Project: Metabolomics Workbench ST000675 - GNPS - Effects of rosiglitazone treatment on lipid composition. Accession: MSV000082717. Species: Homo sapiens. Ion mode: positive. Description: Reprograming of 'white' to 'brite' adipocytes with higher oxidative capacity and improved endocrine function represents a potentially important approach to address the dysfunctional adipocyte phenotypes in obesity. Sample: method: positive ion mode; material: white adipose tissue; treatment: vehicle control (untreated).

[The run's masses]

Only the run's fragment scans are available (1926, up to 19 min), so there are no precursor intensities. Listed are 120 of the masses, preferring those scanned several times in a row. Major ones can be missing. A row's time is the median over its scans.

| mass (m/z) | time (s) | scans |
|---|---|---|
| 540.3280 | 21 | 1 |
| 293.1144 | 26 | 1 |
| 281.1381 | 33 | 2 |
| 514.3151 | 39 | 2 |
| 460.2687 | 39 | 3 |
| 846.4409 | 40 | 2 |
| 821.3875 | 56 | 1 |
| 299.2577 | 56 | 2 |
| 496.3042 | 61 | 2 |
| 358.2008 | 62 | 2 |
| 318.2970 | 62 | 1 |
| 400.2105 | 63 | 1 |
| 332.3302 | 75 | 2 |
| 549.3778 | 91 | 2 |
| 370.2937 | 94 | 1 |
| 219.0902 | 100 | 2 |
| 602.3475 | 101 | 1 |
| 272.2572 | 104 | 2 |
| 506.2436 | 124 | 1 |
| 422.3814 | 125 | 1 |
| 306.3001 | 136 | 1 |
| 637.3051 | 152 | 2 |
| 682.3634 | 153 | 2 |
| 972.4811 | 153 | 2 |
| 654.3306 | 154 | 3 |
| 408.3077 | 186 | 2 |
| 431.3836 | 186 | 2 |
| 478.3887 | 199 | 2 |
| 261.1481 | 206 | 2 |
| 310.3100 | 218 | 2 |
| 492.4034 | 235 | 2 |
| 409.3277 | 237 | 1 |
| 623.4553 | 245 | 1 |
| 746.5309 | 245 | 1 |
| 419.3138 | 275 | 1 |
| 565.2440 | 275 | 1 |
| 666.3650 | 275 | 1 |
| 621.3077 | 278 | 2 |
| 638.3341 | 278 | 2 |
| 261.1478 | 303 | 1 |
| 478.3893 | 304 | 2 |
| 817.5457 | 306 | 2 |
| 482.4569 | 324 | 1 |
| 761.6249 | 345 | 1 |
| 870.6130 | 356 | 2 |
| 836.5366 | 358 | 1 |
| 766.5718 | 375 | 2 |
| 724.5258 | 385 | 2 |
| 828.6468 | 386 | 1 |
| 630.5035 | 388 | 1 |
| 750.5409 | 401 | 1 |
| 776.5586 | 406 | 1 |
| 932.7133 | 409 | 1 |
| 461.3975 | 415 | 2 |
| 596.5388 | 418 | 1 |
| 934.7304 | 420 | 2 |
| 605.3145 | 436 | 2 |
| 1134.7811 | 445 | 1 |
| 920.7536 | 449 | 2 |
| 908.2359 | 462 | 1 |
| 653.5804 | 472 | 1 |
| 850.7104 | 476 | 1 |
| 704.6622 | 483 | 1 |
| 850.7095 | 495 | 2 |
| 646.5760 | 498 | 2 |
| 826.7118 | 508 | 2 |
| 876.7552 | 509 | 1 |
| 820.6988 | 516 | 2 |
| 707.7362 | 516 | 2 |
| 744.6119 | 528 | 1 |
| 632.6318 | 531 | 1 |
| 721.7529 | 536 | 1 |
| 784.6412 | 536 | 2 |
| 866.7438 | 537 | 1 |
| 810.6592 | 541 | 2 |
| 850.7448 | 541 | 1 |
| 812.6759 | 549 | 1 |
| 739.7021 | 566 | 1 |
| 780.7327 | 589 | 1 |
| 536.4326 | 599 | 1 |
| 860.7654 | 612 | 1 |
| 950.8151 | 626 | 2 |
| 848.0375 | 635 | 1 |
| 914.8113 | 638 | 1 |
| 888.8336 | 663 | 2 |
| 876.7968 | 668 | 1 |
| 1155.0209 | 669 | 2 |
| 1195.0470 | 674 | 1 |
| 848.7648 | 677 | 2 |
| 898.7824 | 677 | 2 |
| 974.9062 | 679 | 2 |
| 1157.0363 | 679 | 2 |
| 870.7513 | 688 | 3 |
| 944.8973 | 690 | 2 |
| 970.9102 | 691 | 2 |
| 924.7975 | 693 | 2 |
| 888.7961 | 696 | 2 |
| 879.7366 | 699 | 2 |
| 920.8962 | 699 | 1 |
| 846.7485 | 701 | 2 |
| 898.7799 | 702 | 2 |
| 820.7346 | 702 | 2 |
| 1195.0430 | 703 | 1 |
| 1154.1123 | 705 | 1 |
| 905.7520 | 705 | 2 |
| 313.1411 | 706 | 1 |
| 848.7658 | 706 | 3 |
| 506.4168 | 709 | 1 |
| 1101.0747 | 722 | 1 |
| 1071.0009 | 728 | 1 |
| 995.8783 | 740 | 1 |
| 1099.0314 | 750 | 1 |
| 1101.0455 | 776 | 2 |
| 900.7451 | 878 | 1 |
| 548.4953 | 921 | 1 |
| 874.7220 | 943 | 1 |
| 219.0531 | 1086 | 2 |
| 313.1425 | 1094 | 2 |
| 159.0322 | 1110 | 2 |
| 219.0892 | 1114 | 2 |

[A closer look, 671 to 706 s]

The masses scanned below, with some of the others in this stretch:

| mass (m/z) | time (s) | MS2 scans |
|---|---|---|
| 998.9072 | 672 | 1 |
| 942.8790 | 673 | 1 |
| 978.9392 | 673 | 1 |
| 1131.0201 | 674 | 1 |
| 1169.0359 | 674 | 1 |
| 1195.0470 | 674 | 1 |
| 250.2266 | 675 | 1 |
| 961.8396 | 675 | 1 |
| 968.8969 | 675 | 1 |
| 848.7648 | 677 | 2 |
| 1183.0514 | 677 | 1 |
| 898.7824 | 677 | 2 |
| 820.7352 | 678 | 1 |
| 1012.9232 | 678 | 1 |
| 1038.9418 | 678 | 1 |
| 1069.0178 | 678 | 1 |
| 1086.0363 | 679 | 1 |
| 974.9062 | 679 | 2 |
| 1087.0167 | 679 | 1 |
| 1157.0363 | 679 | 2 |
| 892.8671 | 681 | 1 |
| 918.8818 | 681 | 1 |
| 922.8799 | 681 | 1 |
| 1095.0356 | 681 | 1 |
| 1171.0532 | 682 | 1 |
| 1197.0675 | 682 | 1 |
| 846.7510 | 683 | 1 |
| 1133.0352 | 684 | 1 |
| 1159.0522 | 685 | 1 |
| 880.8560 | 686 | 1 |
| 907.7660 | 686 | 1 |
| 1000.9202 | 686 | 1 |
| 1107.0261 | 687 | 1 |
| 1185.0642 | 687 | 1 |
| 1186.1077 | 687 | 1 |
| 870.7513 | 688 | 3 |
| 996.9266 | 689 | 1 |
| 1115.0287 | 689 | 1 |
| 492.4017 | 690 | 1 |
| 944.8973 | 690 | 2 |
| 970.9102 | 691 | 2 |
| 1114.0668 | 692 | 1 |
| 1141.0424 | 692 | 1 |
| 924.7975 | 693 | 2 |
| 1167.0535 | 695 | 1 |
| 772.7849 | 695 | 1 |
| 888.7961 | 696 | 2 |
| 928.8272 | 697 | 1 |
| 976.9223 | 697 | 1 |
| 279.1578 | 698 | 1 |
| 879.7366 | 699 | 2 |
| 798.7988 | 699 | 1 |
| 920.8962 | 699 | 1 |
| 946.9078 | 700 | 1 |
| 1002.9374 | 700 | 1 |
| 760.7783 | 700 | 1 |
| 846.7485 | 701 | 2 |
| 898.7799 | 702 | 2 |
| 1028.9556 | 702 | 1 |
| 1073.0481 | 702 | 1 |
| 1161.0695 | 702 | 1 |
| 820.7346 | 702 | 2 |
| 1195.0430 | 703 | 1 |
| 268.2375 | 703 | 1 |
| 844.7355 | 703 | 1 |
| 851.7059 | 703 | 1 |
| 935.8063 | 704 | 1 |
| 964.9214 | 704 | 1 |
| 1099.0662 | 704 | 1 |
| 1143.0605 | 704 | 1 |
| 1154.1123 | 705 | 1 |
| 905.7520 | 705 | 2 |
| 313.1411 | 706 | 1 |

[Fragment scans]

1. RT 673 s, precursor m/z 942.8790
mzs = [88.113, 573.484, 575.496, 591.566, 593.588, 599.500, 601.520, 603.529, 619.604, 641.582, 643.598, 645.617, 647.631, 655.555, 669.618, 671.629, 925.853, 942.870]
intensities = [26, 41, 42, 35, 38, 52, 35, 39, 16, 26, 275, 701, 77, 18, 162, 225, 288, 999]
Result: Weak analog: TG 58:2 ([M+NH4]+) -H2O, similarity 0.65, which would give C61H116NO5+. Neutral losses: NH3 to 925.853.

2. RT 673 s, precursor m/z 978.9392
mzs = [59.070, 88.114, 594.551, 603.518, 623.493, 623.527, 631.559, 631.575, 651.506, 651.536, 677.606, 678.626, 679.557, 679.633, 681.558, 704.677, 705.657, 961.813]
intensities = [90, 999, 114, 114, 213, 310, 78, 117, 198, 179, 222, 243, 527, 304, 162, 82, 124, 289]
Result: Best ion formula, uncertain: C62H124NO6+.

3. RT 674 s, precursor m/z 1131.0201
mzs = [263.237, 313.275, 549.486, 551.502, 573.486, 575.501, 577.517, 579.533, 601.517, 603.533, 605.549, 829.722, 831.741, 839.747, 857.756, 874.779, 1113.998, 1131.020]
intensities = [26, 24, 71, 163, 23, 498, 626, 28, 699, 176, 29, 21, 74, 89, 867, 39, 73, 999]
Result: C71H136NO8+; most likely C71H132O8 as [M+NH4]+. No structure assigned. Some main peaks are unassigned, so the spectrum may be mixed.

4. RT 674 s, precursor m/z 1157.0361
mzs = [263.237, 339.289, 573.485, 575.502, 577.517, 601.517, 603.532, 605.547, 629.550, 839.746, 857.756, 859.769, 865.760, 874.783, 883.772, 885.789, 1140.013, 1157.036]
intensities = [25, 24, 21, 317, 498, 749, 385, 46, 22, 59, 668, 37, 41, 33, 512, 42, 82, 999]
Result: C73H138NO8+; most likely C73H134O8 as [M+NH4]+. No structure assigned.

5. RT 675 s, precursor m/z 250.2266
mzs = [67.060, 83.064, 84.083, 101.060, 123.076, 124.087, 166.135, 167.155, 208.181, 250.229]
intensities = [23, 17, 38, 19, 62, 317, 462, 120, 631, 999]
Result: C15H28N3+; most likely C15H27N3 as [M+H]+. No structure assigned. Estimated probability 0.87.

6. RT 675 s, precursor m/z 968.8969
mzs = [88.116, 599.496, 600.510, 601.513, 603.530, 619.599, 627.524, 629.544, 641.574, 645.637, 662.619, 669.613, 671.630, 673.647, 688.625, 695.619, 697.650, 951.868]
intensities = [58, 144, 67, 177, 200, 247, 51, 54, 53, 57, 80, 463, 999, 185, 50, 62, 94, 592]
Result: Ion formula C63H118NO5+; adduct and structure open. This ion alone may not settle the call. Estimated probability 0.95.

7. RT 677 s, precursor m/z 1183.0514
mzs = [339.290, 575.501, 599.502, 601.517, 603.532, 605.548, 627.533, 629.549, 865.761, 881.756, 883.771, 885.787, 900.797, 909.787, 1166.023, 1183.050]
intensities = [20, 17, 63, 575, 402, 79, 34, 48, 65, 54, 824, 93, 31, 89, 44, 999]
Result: C75H140NO8+; most likely C75H136O8 as [M+NH4]+. No structure assigned. Estimated probability 0.94. Class: Glycerolipids.

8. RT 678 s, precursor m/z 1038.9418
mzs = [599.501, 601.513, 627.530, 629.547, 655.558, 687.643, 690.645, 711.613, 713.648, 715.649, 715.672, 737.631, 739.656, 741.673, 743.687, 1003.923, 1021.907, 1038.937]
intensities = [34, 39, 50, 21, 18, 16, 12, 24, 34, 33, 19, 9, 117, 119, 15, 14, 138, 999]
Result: Ion formula C67H124NO6+; adduct and structure open. Estimated probability 0.93. Class: Glycerolipids.

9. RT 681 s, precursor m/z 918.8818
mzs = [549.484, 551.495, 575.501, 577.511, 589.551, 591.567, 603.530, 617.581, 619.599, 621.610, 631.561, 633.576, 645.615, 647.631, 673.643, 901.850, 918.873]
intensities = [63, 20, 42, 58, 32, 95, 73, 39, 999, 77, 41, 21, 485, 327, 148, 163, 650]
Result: [M+NH4]+ of C59H112O5. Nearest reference: TG O-56:2; the fit is partial.

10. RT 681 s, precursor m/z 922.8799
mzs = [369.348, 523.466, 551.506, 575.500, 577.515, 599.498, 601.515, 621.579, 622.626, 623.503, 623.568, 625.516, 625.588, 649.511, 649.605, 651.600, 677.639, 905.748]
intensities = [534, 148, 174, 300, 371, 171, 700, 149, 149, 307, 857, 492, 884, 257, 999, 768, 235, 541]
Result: Ion formula C58H116NO6+; adduct and structure open. A better scan would help confirm this.

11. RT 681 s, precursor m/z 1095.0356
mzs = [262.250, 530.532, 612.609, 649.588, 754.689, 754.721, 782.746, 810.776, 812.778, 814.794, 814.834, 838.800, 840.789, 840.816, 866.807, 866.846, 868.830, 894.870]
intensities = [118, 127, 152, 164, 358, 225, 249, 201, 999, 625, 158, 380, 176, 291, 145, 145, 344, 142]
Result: Best ion formula, uncertain: C72H136NO5+. Estimated probability 0.67.
Structure candidates for C72H135NO5 [M+H]+, most likely first:
0.05 CCCCCCCCC=CCCCCCCCC(=O)OCCCCCCCCCCCCCC=CCC=CCCCCCCCCCCCCCCCCCCCC(=O)NC(CO)C(O)C=CCCCCCCCCCCC
0.04 CCCCCCCCC=CCCCCCCCC(=O)OCCCCCCCCCCCC=CCC=CCCCCCCCCCCCCCCCCCC(=O)NC(CO)C(O)C=CCCCCCCCCCCCCCCC
0.04 CCCCCCCCC=CCCCCCCCC(=O)OCCCCCCCCCCCC=CCC=CCCCCCCCCCCCC(=O)NC(CO)C(O)C=CCCCCCCCCCCCCCCCCCCCCC
0.03 CCCCCCCCC=CCCCCCCCC(=O)OCCCCCCCCCCCC=CCC=CCCCCCCCCCCCCCC(=O)NC(CO)C(O)C=CCCCCCCCCCCCCCCCCCCC
0.84 something else

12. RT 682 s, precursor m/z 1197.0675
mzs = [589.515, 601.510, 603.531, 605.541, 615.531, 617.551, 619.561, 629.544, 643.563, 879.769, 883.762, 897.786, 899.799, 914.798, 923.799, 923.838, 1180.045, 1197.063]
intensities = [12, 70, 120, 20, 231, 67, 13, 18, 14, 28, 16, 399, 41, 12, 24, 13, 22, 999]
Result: Tentatively CCCCCCCCC=CCCCCCCCC(=O)OCC(OC(=O)CCCCCCCC=CCCCCCCCC)C(COC(=O)CCCCCCCC=CCCCCCCCC)OC(=O)CCCCCCCC=CCCCCCCCC or a related isomer (C76H138O8, [M+NH4]+).

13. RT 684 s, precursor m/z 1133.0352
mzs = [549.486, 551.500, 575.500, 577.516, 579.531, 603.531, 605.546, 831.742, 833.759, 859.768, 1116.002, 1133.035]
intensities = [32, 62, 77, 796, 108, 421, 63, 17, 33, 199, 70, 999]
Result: Ion formula C71H138NO8+; adduct and structure open. Some main peaks are unassigned, so the spectrum may be mixed.

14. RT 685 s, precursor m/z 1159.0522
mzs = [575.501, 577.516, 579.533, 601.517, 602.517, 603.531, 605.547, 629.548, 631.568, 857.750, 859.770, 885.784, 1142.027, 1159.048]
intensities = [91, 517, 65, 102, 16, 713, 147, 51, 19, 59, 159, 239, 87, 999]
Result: Ion formula C73H140NO8+; adduct and structure open. Some main peaks are unassigned, so the spectrum may be mixed.

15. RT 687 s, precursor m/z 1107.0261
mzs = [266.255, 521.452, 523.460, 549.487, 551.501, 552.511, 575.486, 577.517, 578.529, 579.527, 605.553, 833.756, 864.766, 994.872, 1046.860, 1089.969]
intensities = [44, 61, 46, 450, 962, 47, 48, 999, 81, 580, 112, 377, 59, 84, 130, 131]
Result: Best ion formula, uncertain: C69H136NO8+.

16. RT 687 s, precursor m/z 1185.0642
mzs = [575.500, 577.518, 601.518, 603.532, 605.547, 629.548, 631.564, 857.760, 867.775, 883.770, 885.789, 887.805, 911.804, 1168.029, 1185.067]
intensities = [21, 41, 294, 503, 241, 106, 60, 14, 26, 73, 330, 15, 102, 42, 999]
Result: Best ion formula, uncertain: C75H140NO8+. What was isolated is the M+2 isotope of that ion.

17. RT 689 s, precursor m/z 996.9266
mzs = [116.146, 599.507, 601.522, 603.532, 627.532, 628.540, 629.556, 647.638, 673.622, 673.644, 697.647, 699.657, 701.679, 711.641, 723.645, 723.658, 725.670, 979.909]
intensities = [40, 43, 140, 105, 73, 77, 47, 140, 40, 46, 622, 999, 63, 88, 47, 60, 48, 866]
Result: Best ion formula, uncertain: C65H122NO5+. Estimated probability 0.73.

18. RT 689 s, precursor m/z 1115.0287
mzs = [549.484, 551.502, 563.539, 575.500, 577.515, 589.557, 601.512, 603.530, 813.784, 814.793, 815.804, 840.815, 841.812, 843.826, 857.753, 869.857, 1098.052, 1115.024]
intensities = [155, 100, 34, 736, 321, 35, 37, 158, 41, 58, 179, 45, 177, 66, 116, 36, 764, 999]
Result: Best ion formula, uncertain: C71H136NO7+. This ion alone may not settle the call. Some main peaks are unassigned, so the spectrum may be mixed.

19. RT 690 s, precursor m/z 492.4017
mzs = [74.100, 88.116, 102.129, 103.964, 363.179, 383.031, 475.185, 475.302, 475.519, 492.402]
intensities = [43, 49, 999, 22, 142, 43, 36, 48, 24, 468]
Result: Ranked ion formulas (unconfirmed): C30H54NO4+ 0.13. By mass alone: 102.129 C6H16N+.

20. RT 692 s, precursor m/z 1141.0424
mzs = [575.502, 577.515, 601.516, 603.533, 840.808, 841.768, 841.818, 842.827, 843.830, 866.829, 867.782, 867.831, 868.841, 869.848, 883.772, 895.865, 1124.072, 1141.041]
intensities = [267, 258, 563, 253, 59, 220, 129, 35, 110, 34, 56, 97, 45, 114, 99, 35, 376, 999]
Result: Best ion formula, uncertain: C73H138NO7+. This ion alone may not settle the call. Some main peaks are unassigned, so the spectrum may be mixed.

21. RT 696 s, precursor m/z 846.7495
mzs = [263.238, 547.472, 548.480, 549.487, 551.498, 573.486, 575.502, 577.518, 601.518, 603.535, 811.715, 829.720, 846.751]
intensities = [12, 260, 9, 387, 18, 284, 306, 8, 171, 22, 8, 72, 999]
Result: triacylglycerol; TG 50:3; C53H96O6; [M+NH4]+. Sum composition; the individual chains are not resolved.

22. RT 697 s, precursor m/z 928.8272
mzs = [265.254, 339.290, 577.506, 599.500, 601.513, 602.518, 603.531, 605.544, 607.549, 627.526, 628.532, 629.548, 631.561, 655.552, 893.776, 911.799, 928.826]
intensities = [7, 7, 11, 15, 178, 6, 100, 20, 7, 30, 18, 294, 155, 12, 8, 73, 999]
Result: Ion formula C59H110NO6+; adduct and structure open. Estimated probability 1.00. Class: Glycerolipids.

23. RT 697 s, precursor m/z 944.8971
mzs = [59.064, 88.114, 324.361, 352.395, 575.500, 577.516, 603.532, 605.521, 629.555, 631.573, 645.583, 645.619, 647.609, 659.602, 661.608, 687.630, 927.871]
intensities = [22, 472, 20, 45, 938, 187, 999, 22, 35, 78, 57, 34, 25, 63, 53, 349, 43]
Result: Best ion formula, uncertain: C61H118NO5+.

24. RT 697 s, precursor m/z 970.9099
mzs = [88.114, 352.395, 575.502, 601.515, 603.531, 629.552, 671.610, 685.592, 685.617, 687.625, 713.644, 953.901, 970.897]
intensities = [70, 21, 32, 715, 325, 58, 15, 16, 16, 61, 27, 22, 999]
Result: Best ion formula, uncertain: C63H120NO5+.

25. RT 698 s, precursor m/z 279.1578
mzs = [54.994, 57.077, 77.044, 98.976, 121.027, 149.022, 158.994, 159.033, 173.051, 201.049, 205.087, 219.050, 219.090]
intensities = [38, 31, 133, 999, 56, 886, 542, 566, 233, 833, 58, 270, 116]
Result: Probably not a sample metabolite as such: calcium adduct ion, CaC10H27N2O4+. Estimated probability 0.73.

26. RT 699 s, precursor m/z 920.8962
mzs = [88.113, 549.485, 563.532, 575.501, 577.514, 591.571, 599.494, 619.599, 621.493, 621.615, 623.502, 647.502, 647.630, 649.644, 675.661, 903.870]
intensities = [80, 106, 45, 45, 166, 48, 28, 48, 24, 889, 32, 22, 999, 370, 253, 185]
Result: Ion formula C59H118NO5+; adduct and structure open. Estimated probability 0.99. Class: Glycerolipids.

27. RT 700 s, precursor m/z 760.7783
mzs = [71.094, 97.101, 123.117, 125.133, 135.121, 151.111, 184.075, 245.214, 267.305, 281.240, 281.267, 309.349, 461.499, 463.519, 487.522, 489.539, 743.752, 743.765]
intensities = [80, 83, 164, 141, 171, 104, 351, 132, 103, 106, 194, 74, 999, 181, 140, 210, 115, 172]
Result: Neutral losses: NH3 to 743.752. By mass alone: 125.133 C9H17+, 123.117 C9H15+, 97.101 C7H13+.

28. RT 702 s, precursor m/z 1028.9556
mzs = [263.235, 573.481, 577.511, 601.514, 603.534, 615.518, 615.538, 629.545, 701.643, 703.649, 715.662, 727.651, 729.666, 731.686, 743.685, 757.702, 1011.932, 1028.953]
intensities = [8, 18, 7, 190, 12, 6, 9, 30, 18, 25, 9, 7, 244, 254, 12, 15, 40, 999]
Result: Ion formula C66H126NO6+; adduct and structure open. Estimated probability 0.99. Class: Glycerolipids.

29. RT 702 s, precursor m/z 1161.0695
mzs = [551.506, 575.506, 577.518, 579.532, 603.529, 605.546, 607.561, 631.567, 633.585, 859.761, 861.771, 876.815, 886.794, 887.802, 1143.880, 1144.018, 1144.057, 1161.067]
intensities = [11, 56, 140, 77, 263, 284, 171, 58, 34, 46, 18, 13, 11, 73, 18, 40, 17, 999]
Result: Best ion formula, uncertain: C73H142NO8+.

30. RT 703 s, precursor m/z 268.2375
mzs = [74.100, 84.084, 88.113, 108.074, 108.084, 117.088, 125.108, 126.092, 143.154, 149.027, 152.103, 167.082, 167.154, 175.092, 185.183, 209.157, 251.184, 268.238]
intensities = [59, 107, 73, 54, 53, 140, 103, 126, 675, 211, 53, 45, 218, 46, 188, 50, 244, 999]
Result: By mass alone: 167.154 C10H19N2+, 143.154 C8H19N2+, 125.108 C7H13N2+, 88.113 C5H14N+.

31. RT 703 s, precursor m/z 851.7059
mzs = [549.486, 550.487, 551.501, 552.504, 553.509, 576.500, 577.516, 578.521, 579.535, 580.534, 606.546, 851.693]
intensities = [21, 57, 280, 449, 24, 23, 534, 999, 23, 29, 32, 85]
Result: Appears at about the same time as scan 21, and the two masses fit one molecule, C53H96O6, as [M+NH4]+ there and [M+Na]+ here. So this ion is probably C53H96NaO6+.

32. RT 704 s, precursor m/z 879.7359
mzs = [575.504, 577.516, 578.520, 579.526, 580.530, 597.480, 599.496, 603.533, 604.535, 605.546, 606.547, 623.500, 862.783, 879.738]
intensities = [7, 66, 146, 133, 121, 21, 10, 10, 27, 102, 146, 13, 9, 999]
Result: Best ion formula, uncertain: C57H99O6+. This ion alone may not settle the call.

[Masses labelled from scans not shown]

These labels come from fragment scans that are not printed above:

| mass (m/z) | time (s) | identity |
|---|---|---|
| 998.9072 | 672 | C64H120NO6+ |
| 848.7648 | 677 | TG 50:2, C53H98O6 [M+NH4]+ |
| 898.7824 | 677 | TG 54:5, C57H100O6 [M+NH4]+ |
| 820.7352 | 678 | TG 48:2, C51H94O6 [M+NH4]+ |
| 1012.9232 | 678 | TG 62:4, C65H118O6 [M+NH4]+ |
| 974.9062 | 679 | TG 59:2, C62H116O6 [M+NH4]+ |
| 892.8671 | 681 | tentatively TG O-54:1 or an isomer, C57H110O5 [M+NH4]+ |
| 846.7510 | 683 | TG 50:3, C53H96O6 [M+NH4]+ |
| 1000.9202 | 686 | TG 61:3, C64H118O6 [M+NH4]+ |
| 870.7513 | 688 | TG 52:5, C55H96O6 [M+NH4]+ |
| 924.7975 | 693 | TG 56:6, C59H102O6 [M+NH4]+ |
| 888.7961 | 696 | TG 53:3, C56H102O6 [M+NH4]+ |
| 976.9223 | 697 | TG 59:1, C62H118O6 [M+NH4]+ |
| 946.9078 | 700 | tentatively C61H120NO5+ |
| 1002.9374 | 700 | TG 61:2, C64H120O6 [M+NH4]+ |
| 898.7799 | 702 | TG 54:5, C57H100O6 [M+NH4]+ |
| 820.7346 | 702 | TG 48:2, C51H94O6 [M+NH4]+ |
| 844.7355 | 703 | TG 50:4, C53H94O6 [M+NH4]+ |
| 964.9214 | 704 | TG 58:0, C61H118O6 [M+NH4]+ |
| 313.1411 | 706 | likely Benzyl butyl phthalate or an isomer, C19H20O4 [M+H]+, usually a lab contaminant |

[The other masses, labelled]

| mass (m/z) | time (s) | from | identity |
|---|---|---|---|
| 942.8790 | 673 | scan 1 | no label |
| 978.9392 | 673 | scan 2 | tentatively C62H124NO6+ |
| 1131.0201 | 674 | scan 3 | probably C71H132O8 [M+NH4]+ (the spectrum may be mixed) |
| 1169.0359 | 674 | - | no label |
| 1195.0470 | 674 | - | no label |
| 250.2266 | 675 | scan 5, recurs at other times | probably C15H27N3 [M+H]+ (perhaps background, or a peak's tail) |
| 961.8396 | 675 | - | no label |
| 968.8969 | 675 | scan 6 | probably C63H118NO5+ |
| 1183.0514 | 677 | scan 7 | probably C75H136O8 [M+NH4]+ |
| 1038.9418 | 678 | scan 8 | C67H124NO6+ |
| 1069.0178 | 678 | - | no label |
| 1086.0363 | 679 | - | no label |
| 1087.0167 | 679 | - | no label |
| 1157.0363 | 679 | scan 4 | probably C73H134O8 [M+NH4]+ |
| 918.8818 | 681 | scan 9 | tentatively TG O-56:2 or an isomer, C59H112O5 [M+NH4]+ |
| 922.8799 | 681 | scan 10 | probably C58H116NO6+ |
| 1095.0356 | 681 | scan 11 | tentatively C72H136NO5+ |
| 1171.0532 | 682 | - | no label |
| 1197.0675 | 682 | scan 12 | tentatively CCCCCCCCC=CCCCCCCCC(=O)OCC(OC(=O)CCCCCCCC=CCCCCCCCC)C(COC(=O)CCCCCCCC=CCCCCCCCC)OC(=O)CCCCCCCC=CCCCCCCCC or an isomer, C76H138O8 [M+NH4]+ |
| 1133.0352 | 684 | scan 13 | probably C71H138NO8+ (the spectrum may be mixed) |
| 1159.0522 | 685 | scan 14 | probably C73H140NO8+ (the spectrum may be mixed) |
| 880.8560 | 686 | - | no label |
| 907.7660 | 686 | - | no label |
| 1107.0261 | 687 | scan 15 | tentatively C69H136NO8+ |
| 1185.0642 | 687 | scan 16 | perhaps an isotope peak of C75H140NO8+ |
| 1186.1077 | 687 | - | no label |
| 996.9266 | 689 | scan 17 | tentatively C65H122NO5+ |
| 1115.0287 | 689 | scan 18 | tentatively C71H136NO7+ (the spectrum may be mixed) |
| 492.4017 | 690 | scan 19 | no label |
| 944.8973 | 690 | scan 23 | tentatively C61H118NO5+ |
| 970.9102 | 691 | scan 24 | tentatively C63H120NO5+ |
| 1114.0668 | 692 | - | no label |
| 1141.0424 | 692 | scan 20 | tentatively C73H138NO7+ (the spectrum may be mixed) |
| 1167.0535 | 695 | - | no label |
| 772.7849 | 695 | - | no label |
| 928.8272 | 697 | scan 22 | C59H110NO6+ |
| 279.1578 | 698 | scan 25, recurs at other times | probably a calcium adduct ion (perhaps background, or a peak's tail) |
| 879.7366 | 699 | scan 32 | tentatively C57H99O6+ |
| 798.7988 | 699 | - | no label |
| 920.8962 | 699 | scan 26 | C59H118NO5+ |
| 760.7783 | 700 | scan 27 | no label |
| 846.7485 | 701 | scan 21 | TG 50:3, C53H96O6 [M+NH4]+ |
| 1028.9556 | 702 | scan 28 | C66H126NO6+ |
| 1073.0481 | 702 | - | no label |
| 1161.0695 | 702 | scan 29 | tentatively C73H142NO8+ |
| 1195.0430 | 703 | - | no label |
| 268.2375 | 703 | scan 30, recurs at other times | no label (perhaps background, or a peak's tail) |
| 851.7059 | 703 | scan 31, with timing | probably [M+Na]+ of the molecule that gives 846.7485 (TG 50:3) |
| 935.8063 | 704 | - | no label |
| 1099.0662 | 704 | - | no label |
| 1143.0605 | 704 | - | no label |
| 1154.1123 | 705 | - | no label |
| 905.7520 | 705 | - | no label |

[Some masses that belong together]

- At 701 s, 2 masses probably come from one molecule, TG 50:3 (C53H96O6): 846.7485 [M+NH4]+ and 851.7059 [M+Na]+.